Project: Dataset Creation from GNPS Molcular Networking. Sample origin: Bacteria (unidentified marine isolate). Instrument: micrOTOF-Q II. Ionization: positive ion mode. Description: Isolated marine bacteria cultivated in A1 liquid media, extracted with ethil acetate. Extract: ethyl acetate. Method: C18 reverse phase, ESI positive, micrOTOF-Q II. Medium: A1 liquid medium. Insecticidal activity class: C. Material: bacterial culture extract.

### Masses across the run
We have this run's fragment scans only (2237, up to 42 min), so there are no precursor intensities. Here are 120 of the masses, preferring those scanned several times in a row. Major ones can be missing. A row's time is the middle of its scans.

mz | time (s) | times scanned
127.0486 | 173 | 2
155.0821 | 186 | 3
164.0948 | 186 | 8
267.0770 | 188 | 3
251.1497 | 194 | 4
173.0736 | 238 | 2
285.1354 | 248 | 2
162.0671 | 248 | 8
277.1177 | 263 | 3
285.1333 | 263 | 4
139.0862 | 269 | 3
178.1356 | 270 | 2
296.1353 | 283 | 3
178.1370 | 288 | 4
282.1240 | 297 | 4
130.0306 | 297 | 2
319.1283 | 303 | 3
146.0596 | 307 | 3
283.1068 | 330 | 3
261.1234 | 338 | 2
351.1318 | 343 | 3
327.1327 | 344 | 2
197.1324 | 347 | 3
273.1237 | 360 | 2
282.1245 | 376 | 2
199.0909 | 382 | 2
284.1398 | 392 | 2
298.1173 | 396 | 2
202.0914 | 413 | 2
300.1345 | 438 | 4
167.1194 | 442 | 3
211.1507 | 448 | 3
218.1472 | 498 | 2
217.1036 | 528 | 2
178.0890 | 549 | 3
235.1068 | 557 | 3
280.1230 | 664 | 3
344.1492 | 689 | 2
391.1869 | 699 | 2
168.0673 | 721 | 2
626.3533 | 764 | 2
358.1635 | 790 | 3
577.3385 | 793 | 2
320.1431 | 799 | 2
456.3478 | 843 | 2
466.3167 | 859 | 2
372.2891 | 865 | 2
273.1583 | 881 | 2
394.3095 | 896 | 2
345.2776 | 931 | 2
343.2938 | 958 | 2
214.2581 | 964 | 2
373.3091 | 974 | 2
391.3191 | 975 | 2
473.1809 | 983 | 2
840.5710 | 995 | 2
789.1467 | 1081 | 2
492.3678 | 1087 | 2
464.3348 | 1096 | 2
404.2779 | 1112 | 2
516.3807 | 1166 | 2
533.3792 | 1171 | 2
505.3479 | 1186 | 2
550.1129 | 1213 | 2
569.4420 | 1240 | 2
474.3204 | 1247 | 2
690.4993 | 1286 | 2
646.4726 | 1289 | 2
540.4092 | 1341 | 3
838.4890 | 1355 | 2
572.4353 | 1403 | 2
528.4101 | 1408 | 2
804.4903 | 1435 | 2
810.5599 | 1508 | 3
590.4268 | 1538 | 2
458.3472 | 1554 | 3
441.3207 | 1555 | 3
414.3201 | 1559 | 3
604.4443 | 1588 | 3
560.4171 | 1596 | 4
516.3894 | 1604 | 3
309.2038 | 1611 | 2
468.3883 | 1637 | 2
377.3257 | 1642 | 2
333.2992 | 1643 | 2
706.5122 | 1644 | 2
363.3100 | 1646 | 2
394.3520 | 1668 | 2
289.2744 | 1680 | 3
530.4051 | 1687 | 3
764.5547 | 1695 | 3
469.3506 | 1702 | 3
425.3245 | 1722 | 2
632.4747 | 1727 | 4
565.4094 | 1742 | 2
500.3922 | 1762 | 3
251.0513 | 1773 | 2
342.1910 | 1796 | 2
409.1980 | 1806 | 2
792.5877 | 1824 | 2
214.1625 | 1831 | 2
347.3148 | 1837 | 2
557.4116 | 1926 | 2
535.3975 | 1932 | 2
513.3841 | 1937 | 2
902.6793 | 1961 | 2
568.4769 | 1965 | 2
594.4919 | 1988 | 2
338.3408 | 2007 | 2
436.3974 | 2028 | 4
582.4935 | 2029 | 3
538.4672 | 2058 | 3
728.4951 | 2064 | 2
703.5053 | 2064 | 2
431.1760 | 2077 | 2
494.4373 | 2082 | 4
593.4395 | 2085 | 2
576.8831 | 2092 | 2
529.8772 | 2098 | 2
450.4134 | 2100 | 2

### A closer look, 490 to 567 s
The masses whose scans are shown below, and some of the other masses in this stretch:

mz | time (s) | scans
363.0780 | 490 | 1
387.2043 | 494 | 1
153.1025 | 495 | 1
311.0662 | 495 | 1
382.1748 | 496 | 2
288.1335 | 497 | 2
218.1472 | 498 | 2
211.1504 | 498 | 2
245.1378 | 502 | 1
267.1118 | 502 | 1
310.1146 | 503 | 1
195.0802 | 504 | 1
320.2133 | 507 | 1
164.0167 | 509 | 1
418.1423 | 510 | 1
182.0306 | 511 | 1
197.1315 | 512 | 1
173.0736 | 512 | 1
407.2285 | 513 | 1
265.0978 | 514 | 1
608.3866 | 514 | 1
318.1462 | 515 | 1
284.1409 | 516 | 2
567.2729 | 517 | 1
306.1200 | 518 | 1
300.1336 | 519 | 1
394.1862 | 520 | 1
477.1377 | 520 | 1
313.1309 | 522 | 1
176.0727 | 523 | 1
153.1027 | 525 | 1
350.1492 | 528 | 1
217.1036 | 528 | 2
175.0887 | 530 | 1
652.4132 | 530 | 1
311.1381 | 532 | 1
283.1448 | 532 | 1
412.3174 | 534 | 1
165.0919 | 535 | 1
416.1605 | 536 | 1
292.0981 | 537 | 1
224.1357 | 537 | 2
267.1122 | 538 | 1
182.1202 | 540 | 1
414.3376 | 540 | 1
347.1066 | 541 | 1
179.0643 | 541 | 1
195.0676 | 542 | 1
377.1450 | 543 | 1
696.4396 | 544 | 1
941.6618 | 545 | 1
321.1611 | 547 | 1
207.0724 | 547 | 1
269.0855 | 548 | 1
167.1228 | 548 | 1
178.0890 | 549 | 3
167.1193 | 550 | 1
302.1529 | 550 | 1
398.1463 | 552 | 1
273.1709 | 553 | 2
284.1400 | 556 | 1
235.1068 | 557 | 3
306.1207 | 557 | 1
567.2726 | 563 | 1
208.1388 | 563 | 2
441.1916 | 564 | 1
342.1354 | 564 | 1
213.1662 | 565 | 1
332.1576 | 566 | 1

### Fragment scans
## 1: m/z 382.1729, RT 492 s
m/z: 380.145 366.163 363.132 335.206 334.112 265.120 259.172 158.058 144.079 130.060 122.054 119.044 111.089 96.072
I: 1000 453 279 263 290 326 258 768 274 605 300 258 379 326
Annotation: No formula scored well. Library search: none.

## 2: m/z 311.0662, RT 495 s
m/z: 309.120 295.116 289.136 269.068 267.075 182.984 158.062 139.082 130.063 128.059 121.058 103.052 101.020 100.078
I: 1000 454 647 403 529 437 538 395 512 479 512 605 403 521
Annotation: Neutral losses: CO2 to 267.075. No formula scored well. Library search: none.

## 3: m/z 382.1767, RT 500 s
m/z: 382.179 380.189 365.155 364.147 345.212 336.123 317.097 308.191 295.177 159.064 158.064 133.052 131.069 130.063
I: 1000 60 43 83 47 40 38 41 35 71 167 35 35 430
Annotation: Ion formula probably C21H24N3O4+. Confidence 0.61.

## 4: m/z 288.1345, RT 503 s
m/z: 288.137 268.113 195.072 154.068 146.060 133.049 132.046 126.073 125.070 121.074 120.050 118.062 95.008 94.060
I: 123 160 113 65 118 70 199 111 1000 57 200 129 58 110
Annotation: Ion formula probably C15H18N3O3+. A better scan would help confirm this. Confidence 0.79.

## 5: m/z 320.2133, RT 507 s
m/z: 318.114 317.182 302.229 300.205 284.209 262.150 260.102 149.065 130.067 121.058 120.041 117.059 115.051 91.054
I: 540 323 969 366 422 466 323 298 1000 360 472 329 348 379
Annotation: Neutral losses: HF to 300.205. No formula scored well. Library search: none.

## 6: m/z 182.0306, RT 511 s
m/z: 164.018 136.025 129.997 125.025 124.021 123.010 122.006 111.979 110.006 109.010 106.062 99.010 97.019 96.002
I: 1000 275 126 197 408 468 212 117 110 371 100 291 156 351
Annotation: Neutral losses: H2O to 164.018, CH2O2 to 136.025. No formula scored well. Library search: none.

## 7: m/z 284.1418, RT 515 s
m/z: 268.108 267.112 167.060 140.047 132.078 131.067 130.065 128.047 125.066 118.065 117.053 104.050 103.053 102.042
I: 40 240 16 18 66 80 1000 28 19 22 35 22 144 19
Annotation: Neutral losses: NH3 to 267.112. Assigned product ions: 267.112 C16H15N2O2+, 130.065 C9H8N+. Likely cyclo(L-Trp-L-Pro), O=C1NC(Cc2c[nH]c3ccccc23)C(=O)N2CCCC12 or a close isomer (C16H17N3O2, [M+H]+). Confidence 0.71.

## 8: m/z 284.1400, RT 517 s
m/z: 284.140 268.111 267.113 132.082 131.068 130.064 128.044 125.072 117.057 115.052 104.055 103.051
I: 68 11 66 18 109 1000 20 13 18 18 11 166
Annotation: [M+H]+ of cyclo(L-Trp-L-Pro) (C16H17N3O2); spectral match. O=C1NC(Cc2c[nH]c3ccccc23)C(=O)N2CCCC12

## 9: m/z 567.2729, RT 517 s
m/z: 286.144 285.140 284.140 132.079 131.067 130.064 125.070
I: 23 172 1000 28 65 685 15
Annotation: Comes out with scan 7, and together they fit one molecule, C16H17N3O2, as [M+H]+ there and [2M+H]+ here. The ion is then C32H35N6O4+.

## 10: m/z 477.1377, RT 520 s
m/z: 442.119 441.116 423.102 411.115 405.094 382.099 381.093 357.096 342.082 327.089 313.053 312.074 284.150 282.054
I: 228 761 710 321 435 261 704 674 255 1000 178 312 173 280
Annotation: Neutral losses: 2 H2O to 441.116, 3 H2O to 423.102. Fragment formulas: 441.116 C23H21O9+, 423.102 C23H19O8+, 405.094 C23H17O7+, 381.093 C21H17O7+, 357.096 C19H17O7+, 327.089 C11H19O11+. Likely COc1cc(-c2cc(=O)c3c(O)c(C4OC(CO)C(O)C(O)C4O)c(OC)cc3o2)ccc1O or a close isomer (C23H24O11, [M+H]+). Confidence 0.77.

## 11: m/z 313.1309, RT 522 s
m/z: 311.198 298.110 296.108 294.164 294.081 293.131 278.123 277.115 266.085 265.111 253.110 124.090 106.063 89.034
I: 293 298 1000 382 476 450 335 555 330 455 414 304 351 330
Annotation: Neutral losses: C2H4O2 to 253.110. No formula scored well. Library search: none.

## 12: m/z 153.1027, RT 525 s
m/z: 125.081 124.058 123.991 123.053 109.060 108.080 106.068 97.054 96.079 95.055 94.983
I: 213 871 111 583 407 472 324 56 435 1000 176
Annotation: Neutral losses: CH3NO to 108.080. Assigned product ions: 123.053 C6H7N2O+, 108.080 C7H10N+, 96.079 C6H10N+. Ion formula probably C8H13N2O+. Much of the strong signal is not assigned to this ion.

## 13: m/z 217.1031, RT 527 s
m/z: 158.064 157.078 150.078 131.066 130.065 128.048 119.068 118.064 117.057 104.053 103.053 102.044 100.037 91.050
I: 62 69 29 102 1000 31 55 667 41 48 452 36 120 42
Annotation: Formula candidates: C9H17N2O2S+ 0.20. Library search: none.

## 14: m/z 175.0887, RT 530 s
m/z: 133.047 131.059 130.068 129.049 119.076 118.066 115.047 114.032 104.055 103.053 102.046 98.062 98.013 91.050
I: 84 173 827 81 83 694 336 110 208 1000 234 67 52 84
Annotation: Neutral losses: CH3NO to 130.068. Assigned product ions: 131.059 C8H7N2+, 118.066 C8H8N+, 103.053 C8H7+. Likely formula C10H10N2O ([M+H]+, ion C10H11N2O+). Confidence 0.85.
Structure candidates for C10H10N2O [M+H]+, most likely first: 16% indole-3-acetamide, NC(=O)Cc1c[nH]c2ccccc12; 5% (NE)-N-[2-(1H-indol-3-yl)ethylidene]hydroxylamine, ON=CCc1c[nH]c2ccccc12; 79% other

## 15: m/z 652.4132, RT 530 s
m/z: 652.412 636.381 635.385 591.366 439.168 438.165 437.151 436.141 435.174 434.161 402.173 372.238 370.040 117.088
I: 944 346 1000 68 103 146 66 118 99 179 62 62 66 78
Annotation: Neutral losses: NH3 to 635.385. Formula candidates: C34H58N3O9+ 0.16. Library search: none.

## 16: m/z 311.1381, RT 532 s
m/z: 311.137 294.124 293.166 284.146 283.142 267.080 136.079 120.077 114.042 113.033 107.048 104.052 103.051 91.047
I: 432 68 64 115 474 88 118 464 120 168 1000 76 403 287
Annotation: Neutral losses: CO to 283.142. Fragments: 283.142 C17H19N2O2+, 107.048 C7H7O+. Likely formula C18H18N2O3 ([M+H]+, ion C18H19N2O3+). Confidence 0.88.
Structure candidates for C18H18N2O3 [M+H]+, most likely first: 10% cyclo(L-Tyr-Phe), O=C1NC(Cc2ccc(O)cc2)C(=O)NC1Cc1ccccc1; 90% other

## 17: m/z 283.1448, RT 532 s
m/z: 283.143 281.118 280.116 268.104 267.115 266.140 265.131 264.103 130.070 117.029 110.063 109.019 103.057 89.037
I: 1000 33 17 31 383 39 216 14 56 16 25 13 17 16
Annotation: Assigned ions: 267.115 C16H15N2O2+, 265.131 C17H17N2O+, 89.037 C7H5+. Likely formula C17H18N2O2 ([M+H]+, ion C17H19N2O2+). Confidence 0.90.

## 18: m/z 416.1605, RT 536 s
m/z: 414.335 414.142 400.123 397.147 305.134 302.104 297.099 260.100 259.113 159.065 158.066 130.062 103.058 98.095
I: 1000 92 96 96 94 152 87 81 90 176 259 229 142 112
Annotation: Small ions: 98.095 C6H12N+. No formula scored well. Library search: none.

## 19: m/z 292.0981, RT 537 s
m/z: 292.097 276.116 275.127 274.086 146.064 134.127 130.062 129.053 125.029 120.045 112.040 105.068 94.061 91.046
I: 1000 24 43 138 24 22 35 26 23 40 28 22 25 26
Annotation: Neutral losses: H2O to 274.086. Small ions: 134.127 C5H16N3O+, 112.040 C5H6NO2+. No formula scored well. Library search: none.

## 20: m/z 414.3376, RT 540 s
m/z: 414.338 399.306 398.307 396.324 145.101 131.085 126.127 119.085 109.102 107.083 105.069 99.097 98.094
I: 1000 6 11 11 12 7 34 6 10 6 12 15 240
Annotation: Assigned product ions: 398.307 C26H40NO2+, 145.101 C11H13+, 126.127 C8H16N+, 105.069 C8H9+. Likely formula C27H43NO2 ([M+H]+, ion C27H44NO2+).

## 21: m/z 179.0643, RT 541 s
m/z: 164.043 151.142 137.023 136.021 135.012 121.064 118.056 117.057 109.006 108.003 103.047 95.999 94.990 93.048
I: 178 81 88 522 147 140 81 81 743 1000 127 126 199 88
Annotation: Ion formula probably C9H11N2S+. Confidence 0.68.
Structure candidates for C9H10N2S [M+H]+, most likely first: 25% etisazole, CCNc1nsc2ccccc12; 3% N,N-dimethyl-1,3-benzothiazol-2-amine, CN(C)c1nc2ccccc2s1; 72% other

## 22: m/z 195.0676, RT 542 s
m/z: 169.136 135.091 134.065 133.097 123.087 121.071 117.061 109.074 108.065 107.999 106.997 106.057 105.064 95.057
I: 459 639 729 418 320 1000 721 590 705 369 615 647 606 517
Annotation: No formula scored well. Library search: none.

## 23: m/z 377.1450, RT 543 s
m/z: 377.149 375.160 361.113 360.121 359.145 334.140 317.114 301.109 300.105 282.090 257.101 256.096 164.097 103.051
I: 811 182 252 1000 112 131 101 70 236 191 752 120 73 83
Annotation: Neutral losses: HNCO to 334.140. Formula candidates: C14H25N4O6S+ 0.15; C16H26ClN2O6+ 0.08. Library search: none.

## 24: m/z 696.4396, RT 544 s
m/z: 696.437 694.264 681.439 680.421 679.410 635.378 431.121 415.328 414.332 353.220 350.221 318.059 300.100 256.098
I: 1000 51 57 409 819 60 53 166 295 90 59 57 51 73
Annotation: Neutral losses: NH3 to 679.410. Formula candidates: C36H62N3O10+ 0.19; C43H58N3O5+ 0.12. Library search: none.

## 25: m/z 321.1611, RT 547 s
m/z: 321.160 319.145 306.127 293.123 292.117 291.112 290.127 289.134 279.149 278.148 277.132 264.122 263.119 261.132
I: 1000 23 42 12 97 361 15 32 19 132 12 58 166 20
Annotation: Assigned product ions: 291.112 C18H15N2O2+, 289.134 C19H17N2O+, 263.119 C17H15N2O+. Likely formula C20H20N2O2 ([M+H]+, ion C20H21N2O2+). Confidence 0.74.

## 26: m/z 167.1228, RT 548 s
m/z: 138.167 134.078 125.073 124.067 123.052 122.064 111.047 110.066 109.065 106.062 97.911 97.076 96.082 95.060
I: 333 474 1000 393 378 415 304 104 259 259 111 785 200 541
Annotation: Neutral losses: C2H7N to 122.064. No formula scored well. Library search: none.

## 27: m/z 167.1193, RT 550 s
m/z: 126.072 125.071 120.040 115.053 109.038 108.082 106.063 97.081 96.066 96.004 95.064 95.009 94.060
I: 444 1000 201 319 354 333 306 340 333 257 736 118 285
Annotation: Neutral losses: C3H6 to 125.071. Assigned ions: 125.071 C6H9N2O+, 109.038 C5H5N2O+, 108.082 C7H10N+, 106.063 C7H8N+. Tentatively 3-Isobutyl-2-methoxypyrazine, COc1nccnc1CC(C)C (C9H14N2O, [M+H]+). Much of the strong signal is not assigned to this ion.

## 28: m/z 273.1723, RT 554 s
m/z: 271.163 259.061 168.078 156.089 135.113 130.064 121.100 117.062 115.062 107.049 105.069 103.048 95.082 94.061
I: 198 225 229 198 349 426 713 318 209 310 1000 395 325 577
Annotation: No formula scored well. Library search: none.

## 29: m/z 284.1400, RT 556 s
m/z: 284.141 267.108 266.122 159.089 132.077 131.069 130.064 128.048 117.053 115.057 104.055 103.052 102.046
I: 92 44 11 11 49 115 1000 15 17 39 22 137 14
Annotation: Characteristic ions: 130.064 indolylmethyl (quinolinium). cyclo(L-Trp-L-Pro), C16H17N3O2, [M+H]+, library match (level 2). SMILES O=C1NC(Cc2c[nH]c3ccccc23)C(=O)N2CCCC12 Isomers are not excluded.

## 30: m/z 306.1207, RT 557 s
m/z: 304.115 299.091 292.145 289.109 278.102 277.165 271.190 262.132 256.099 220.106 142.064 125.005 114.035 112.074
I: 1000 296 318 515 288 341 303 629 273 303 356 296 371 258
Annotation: Comes out with scan 29, and the two masses fit one molecule, C16H17N3O2, as [M+H]+ there and [M+Na]+ here. The ion is then C16H17N3NaO2+.

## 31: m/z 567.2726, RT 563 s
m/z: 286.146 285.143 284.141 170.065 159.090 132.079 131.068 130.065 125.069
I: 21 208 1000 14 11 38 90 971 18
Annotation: Composition C32H35N6O4+; not identified further. Confidence 1.00.

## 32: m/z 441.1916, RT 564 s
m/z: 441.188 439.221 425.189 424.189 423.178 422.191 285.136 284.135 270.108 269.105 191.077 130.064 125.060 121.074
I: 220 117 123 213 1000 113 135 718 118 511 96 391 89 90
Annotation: Peaks explained: 423.178 C19H20FN10O+, 125.060 C7H9O2+, 121.074 C7H9N2+. Formula only (level 4): C19H21FN10O2, [M+H]+.

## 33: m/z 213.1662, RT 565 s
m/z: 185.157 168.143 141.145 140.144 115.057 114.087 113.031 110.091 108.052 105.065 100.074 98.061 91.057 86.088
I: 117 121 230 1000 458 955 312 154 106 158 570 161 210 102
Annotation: Neutral losses: CH3NO to 168.143. No formula scored well. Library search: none.

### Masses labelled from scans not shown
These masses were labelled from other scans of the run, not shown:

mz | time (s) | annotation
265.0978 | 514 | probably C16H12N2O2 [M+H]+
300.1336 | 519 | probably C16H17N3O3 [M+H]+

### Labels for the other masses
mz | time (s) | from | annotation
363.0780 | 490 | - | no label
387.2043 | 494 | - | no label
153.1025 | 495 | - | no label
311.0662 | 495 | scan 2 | no label
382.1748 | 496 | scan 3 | tentatively C21H24N3O4+
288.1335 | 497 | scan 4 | tentatively C15H18N3O3+
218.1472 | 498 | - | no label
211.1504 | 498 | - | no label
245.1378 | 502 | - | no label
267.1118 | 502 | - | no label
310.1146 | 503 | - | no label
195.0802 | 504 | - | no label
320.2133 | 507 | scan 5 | no label
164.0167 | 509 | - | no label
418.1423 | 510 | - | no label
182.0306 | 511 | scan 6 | no label
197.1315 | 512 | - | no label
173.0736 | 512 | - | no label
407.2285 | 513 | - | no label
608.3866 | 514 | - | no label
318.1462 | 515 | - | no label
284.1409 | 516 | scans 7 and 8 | likely cyclo(L-Trp-L-Pro) or an isomer, C16H17N3O2 [M+H]+
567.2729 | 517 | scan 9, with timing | probably [2M+H]+ of the molecule that gives 284.1409 (likely cyclo(L-Trp-L-Pro) or an isomer)
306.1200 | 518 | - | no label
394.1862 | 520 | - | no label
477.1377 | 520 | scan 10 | likely COc1cc(-c2cc(=O)c3c(O)c(C4OC(CO)C(O)C(O)C4O)c(OC)cc3o2)ccc1O or an isomer, C23H24O11 [M+H]+
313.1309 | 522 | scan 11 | no label
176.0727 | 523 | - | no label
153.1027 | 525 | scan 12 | tentatively C8H13N2O+ (the spectrum may be mixed)
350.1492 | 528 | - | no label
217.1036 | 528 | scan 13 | no label
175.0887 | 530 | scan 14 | probably C10H10N2O [M+H]+
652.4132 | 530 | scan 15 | no label
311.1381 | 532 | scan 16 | probably C18H18N2O3 [M+H]+
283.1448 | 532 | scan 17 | probably C17H18N2O2 [M+H]+
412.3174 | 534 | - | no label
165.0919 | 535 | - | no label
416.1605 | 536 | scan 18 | no label
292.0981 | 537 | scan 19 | no label
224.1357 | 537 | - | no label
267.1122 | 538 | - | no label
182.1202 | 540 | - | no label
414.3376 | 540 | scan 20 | probably C27H43NO2 [M+H]+
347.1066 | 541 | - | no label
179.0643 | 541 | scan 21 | tentatively C9H11N2S+
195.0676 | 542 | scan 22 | no label
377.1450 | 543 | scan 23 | no label
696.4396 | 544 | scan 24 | no label
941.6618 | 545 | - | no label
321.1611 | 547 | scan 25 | probably C20H20N2O2 [M+H]+
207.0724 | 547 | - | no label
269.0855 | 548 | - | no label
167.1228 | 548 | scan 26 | no label
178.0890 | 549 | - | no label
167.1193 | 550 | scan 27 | tentatively 3-Isobutyl-2-methoxypyrazine, C9H14N2O [M+H]+ (the spectrum may be mixed)
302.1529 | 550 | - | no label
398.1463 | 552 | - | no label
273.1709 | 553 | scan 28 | no label
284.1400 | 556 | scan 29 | putatively cyclo(L-Trp-L-Pro), C16H17N3O2 [M+H]+
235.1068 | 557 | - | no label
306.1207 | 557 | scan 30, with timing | probably [M+Na]+ of the molecule that gives 284.1400 (putatively cyclo(L-Trp-L-Pro))
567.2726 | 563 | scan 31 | C32H35N6O4+
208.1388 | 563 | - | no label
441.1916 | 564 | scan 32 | probably C19H21FN10O2 [M+H]+
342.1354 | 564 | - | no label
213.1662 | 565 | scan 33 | no label
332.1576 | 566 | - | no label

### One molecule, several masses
- At 516 s, 2 masses probably come from one molecule, likely cyclo(L-Trp-L-Pro) or an isomer (C16H17N3O2): 284.1409 [M+H]+ and 567.2729 [2M+H]+.
- At 556 s, 2 masses probably come from one molecule, putatively cyclo(L-Trp-L-Pro) (C16H17N3O2): 284.1400 [M+H]+ and 306.1207 [M+Na]+.